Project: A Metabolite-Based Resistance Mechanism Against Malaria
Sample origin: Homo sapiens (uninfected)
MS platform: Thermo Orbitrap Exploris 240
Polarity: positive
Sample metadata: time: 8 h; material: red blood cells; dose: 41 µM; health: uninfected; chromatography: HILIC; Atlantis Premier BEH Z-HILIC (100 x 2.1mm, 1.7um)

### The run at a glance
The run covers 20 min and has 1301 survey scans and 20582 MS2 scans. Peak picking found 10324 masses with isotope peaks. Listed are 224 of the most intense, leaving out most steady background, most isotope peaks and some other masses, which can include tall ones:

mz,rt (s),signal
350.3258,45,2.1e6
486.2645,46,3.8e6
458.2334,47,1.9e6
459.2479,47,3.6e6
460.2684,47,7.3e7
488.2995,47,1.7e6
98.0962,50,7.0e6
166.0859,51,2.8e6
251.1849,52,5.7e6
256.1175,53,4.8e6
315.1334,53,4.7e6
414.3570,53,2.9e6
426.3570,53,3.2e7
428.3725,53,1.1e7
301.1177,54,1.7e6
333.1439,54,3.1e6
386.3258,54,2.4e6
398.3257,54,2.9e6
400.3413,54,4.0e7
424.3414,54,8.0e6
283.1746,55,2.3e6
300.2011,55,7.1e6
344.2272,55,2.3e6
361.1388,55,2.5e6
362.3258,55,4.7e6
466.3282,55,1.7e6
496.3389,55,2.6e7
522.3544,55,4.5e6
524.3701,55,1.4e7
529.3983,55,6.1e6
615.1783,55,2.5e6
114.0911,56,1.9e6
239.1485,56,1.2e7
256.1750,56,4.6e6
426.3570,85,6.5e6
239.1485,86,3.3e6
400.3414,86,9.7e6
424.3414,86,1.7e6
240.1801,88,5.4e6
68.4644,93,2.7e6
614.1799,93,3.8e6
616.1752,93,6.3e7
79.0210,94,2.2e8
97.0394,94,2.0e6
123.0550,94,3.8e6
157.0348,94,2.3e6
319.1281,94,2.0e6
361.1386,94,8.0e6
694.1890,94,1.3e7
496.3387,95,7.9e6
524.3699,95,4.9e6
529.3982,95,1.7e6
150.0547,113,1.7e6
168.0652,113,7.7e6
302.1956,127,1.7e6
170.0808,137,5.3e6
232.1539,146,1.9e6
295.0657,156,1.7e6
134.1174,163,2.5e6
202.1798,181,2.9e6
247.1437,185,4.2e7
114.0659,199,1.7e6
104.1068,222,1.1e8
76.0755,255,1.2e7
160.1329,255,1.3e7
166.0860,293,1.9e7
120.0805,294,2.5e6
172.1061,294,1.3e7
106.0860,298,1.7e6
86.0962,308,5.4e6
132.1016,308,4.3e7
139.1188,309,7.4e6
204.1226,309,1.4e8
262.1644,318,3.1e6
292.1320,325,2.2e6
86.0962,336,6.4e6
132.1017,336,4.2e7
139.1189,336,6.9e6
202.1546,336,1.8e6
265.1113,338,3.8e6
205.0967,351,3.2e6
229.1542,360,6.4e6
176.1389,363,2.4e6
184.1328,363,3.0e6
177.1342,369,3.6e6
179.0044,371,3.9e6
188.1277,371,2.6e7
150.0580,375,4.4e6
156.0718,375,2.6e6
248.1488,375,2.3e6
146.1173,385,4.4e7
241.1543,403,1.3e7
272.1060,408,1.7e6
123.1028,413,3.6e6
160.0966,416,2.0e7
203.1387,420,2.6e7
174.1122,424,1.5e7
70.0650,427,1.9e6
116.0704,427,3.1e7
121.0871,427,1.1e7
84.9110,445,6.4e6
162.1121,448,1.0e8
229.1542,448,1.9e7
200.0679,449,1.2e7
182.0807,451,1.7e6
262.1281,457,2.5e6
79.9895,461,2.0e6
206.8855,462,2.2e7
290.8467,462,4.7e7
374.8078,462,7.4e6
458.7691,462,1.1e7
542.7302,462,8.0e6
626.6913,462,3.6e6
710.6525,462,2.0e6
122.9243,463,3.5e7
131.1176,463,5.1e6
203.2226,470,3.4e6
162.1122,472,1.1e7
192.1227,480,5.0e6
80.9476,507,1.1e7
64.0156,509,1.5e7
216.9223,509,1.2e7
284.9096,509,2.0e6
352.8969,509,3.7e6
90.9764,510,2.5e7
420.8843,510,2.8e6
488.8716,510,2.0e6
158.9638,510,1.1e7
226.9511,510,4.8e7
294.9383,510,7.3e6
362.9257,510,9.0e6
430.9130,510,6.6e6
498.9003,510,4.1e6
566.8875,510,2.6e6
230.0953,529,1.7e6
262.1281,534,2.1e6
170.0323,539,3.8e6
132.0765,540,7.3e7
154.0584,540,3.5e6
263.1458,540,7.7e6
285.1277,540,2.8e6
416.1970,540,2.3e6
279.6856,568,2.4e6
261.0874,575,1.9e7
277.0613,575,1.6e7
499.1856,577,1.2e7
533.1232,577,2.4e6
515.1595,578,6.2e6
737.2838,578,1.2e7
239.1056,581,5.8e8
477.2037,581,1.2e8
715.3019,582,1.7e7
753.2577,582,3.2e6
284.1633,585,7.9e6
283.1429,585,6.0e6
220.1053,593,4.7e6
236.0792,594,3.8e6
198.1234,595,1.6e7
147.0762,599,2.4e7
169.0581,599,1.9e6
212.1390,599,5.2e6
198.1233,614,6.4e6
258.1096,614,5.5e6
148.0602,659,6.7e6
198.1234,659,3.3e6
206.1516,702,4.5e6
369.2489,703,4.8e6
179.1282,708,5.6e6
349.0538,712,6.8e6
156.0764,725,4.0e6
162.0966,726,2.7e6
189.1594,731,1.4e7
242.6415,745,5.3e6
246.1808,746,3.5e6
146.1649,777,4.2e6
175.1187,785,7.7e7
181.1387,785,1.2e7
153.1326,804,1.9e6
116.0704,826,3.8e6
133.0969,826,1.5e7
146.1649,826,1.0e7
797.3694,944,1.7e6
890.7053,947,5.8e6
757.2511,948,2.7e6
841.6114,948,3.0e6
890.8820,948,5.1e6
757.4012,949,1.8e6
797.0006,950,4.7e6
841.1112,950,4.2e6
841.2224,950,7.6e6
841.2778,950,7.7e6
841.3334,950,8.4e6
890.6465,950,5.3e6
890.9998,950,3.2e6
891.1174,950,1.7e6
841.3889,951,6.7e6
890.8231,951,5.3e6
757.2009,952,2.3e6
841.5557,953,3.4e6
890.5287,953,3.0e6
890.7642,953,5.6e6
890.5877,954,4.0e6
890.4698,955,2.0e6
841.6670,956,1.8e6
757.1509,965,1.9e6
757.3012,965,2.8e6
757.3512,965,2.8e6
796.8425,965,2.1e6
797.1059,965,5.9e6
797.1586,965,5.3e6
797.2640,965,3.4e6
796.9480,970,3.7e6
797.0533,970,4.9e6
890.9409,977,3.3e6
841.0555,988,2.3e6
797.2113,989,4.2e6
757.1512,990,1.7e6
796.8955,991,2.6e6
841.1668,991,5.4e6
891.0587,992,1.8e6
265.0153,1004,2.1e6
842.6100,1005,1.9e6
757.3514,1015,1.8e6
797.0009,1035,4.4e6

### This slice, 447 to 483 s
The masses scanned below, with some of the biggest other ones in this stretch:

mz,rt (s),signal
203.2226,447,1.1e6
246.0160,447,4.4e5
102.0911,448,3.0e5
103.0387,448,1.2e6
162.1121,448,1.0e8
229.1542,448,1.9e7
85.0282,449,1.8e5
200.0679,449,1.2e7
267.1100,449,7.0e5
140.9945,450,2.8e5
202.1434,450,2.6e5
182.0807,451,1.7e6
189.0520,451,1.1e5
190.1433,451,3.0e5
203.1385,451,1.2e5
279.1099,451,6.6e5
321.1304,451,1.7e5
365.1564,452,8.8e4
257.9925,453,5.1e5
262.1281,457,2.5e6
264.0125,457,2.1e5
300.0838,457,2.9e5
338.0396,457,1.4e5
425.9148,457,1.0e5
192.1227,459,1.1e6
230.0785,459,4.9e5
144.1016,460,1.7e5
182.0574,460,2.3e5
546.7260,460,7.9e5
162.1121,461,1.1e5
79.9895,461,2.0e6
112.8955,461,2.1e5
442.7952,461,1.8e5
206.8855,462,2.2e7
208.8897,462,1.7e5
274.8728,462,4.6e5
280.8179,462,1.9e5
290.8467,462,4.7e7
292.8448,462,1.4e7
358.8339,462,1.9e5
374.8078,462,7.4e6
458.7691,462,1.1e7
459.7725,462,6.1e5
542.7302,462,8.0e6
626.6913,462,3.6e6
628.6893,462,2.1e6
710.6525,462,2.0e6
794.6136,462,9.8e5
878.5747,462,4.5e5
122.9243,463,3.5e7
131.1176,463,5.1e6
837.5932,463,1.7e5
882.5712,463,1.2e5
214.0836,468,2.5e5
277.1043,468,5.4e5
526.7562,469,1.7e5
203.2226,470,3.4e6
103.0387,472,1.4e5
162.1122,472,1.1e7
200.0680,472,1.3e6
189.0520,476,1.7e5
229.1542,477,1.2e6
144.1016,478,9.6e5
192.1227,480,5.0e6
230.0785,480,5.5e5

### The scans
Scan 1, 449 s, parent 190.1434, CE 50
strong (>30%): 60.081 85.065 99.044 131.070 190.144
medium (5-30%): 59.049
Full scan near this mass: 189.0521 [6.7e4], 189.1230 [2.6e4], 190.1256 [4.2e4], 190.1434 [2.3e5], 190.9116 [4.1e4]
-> The ion is C9H20NO3+.
Peak assignments: 59.049: C3H7O+ (loss of C6H13NO2); 60.081: C3H10N+ (loss of C6H10O3); 85.065: C5H9O+ (loss of C4H11NO2); 99.044: C5H7O2+; 131.070: C6H11O3+ (loss of C3H9N); 190.144: precursor

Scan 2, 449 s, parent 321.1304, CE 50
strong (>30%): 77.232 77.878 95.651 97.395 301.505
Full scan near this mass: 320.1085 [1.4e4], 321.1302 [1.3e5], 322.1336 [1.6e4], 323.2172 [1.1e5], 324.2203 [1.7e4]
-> Best ion formula, uncertain: C12H26KO7+. Another ion of the same compound would help confirm this. Some main peaks are unassigned, so the spectrum may be mixed.

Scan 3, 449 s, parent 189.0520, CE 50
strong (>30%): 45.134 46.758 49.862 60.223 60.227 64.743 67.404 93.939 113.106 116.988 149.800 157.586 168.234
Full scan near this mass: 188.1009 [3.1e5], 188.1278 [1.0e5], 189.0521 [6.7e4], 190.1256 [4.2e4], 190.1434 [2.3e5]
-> Best ion formula, uncertain: C6H14KO4+. Another ion of the same compound would help confirm this. Some main peaks are unassigned, so the spectrum may be mixed.

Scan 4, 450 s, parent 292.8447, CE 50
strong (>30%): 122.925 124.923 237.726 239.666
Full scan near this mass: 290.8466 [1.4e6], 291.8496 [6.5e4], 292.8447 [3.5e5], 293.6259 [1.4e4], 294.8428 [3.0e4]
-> Likely inorganic or metal-containing ion.

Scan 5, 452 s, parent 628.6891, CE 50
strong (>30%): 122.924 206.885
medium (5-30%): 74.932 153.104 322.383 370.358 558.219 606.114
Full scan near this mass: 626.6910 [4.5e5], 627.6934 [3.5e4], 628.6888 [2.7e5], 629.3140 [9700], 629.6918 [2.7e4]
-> Likely inorganic or metal-containing ion. This scan alone may not settle the call.

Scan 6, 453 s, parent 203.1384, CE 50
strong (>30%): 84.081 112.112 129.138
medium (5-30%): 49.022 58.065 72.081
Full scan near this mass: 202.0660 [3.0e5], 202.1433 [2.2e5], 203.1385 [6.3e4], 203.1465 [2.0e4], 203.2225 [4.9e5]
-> C9H19N2O3+; most likely C9H18N2O3 as [M+H]+. No structure assigned. The spectrum may be mixed.
Peak assignments: 58.065: C3H8N+ (loss of C6H11NO3); 72.081: C4H10N+ (loss of C5H9NO3); 84.081: C5H10N+ (loss of C4H9NO3); 112.112: C7H14N+ (loss of C2H5NO3); 129.138: C7H17N2+ (loss of C2H2O3)

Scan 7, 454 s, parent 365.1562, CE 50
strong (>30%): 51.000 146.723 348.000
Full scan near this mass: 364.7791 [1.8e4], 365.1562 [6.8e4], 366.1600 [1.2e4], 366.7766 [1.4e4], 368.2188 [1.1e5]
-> Best ion formula, uncertain: C14H30KO8+. Another ion of the same compound would help confirm this. Some main peaks are unassigned, so the spectrum may be mixed.

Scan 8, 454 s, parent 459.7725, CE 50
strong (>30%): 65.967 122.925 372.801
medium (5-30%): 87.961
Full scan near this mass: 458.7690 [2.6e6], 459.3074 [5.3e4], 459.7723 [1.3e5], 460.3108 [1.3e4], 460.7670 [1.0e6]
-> Likely inorganic or metal-containing ion.

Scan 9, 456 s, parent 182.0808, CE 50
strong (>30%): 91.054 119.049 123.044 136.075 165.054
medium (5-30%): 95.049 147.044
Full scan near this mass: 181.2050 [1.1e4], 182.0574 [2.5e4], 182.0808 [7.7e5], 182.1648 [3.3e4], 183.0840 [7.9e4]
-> Tyrosine, C9H11NO3, [M+H]+, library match (level 2). SMILES NC(Cc1ccc(O)cc1)C(=O)O.
Peak assignments: 91.054: C7H7+ (loss of C2H5NO3); 95.049: C6H7O+ (loss of C3H5NO2); 119.049: C8H7O+ (loss of CH5NO2); 123.044: C7H7O2+ (loss of C2H5NO); 136.075: C8H10NO+ (loss of CH2O2); 147.044: C9H7O2+ (loss of H2O + NH3); 165.054: C9H9O3+ (loss of NH3)

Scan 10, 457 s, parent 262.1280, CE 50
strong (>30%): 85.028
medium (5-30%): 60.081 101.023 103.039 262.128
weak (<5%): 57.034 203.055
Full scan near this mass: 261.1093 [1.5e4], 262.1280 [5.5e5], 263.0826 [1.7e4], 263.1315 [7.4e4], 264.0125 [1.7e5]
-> C11H19NO6, seen as [M+H]+: CAR 4:1;O2. The places of the oxygens and of any double bond are not determined.
Peak assignments: 57.034: C3H5O+; 60.081: C3H10N+; 85.028: C4H5O2+ (loss of C7H15NO4); 101.023: C4H5O3+ (loss of C7H15NO3); 103.039: C4H7O3+ (loss of C7H13NO3); 203.055: C8H11O6+ (loss of C3H9N); 262.128: precursor

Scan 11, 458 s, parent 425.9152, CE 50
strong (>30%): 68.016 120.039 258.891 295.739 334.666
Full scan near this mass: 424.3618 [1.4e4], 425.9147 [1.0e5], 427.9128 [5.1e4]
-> Likely inorganic or metal-containing ion.

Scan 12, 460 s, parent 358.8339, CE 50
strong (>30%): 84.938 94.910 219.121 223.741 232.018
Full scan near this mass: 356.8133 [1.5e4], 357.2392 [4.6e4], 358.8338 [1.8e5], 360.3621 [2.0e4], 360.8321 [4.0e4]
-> Likely inorganic or metal-containing ion.

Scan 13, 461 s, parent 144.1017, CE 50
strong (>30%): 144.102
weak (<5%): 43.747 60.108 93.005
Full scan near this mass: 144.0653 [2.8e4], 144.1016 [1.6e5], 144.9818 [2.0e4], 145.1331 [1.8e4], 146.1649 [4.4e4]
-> The ion is C7H14NO2+. This scan alone may not settle the call.

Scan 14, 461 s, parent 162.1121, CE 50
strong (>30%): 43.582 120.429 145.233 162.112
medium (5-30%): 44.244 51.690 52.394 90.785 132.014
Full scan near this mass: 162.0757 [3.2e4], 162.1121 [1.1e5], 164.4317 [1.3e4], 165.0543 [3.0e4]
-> The ion is C7H16NO3+. This scan alone may not settle the call. Some main peaks are unassigned, so the spectrum may be mixed.

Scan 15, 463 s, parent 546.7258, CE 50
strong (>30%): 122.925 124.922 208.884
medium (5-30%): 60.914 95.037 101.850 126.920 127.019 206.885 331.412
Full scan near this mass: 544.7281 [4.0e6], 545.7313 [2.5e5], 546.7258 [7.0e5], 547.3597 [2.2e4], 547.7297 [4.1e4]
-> Likely inorganic or metal-containing ion. This scan alone may not settle the call.

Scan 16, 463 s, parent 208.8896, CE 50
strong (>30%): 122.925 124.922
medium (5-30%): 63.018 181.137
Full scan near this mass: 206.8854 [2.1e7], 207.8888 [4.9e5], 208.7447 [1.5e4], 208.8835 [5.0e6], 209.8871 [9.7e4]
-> Likely inorganic or metal-containing ion. The spectrum may be mixed.

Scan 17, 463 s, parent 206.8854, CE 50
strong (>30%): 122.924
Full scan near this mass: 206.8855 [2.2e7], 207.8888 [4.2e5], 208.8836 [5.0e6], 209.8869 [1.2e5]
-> Likely inorganic or metal-containing ion.

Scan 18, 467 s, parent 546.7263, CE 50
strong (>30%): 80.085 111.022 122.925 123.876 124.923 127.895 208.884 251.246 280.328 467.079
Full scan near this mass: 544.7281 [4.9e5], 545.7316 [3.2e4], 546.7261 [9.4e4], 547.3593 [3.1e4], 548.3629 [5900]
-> Likely inorganic or metal-containing ion. This scan alone may not settle the call.

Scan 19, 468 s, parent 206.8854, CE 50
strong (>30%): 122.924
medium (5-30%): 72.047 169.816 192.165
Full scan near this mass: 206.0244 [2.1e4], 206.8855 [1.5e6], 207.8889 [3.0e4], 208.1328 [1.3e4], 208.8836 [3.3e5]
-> Likely inorganic or metal-containing ion.

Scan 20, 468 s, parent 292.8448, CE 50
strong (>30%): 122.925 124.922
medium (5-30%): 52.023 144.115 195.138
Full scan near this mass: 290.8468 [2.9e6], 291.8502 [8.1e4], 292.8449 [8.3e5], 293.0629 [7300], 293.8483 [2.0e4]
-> Likely inorganic or metal-containing ion. This scan alone may not settle the call.

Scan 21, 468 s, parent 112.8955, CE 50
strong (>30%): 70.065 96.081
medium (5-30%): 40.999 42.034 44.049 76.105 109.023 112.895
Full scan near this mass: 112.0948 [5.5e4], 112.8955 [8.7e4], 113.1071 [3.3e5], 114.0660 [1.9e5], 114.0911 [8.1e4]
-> Formula: undetermined. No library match. The spectrum may be mixed.

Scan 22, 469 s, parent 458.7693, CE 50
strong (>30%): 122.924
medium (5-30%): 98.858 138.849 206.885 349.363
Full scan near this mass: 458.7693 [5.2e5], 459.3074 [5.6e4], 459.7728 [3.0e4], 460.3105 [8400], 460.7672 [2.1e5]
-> Likely inorganic or metal-containing ion.

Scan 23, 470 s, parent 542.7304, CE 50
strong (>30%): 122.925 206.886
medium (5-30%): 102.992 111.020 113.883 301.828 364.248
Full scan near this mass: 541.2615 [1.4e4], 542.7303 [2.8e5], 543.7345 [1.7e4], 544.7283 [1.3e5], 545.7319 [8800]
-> Likely inorganic or metal-containing ion.

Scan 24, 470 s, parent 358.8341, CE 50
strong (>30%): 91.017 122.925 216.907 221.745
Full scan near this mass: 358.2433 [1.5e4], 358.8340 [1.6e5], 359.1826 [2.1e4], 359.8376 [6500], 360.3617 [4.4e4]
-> Likely inorganic or metal-containing ion.

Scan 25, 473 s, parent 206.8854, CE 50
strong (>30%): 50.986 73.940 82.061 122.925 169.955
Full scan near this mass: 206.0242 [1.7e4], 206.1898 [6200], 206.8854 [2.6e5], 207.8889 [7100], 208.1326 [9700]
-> Likely inorganic or metal-containing ion.

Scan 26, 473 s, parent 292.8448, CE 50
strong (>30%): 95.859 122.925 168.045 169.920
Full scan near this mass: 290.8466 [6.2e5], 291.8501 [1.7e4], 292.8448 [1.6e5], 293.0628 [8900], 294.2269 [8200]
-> Likely inorganic or metal-containing ion.

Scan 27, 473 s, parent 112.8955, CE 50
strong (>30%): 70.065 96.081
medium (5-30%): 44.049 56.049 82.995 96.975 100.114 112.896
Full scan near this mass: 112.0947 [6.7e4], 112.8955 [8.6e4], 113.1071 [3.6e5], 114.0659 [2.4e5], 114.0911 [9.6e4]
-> Formula: undetermined. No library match. The spectrum may be mixed.

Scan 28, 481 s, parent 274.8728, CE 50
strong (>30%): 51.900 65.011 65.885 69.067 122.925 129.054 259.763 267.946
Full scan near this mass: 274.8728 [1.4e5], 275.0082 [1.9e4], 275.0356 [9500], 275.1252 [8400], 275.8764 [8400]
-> Likely inorganic or metal-containing ion.

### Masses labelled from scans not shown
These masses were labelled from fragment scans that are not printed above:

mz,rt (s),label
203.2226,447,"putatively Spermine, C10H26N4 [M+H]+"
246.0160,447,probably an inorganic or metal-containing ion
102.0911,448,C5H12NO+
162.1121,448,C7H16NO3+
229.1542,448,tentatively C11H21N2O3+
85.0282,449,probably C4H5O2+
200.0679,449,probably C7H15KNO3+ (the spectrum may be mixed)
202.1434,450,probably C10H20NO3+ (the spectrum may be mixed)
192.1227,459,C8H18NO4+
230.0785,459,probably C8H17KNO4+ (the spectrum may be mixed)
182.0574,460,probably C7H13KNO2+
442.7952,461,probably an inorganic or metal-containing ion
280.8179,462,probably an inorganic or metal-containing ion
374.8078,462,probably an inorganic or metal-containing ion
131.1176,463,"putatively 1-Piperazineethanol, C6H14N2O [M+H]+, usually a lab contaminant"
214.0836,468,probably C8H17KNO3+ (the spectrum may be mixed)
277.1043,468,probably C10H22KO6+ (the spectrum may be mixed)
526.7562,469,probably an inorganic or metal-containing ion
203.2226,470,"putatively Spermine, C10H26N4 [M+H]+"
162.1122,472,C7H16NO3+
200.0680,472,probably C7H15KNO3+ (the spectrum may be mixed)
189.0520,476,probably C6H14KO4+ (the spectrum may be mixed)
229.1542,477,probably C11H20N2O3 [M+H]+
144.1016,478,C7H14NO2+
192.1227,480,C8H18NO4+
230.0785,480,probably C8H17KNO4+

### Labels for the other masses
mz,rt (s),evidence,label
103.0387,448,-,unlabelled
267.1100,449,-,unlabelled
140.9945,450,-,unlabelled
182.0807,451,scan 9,"putatively Tyrosine, C9H11NO3 [M+H]+"
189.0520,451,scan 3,tentatively C6H14KO4+ (the spectrum may be mixed)
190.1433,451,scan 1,C9H20NO3+
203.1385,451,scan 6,probably C9H18N2O3 [M+H]+ (the spectrum may be mixed)
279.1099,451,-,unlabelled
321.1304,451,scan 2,tentatively C12H26KO7+ (the spectrum may be mixed)
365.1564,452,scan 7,tentatively C14H30KO8+ (the spectrum may be mixed)
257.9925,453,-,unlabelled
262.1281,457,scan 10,"putatively CAR 4:1;O2, C11H19NO6 [M+H]+"
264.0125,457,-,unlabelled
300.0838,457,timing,probably [M+K]+ of the molecule that gives 262.1281 (putatively CAR 4:1;O2)
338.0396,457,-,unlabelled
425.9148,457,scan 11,probably an inorganic or metal-containing ion
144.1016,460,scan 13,probably C7H14NO2+
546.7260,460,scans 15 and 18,probably an inorganic or metal-containing ion
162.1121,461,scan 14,probably C7H16NO3+ (the spectrum may be mixed)
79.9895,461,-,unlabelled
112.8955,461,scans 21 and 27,unlabelled
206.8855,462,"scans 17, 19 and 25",probably an inorganic or metal-containing ion
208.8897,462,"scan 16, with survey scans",probably an isotope peak of 206.8855
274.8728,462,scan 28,probably an inorganic or metal-containing ion
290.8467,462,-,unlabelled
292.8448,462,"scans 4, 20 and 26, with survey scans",probably an isotope peak of 290.8467
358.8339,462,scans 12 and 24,probably an inorganic or metal-containing ion
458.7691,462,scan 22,probably an inorganic or metal-containing ion
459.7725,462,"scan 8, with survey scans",probably an isotope peak of 458.7691
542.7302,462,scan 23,probably an inorganic or metal-containing ion
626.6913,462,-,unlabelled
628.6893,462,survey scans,probably an isotope peak of 626.6913
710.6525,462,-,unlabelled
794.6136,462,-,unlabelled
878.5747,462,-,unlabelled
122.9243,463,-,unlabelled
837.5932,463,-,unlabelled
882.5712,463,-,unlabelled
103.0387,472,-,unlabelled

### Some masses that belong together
- At 457 s, 2 masses probably come from one molecule, putatively CAR 4:1;O2 (C11H19NO6): 262.1281 [M+H]+ and 300.0838 [M+K]+.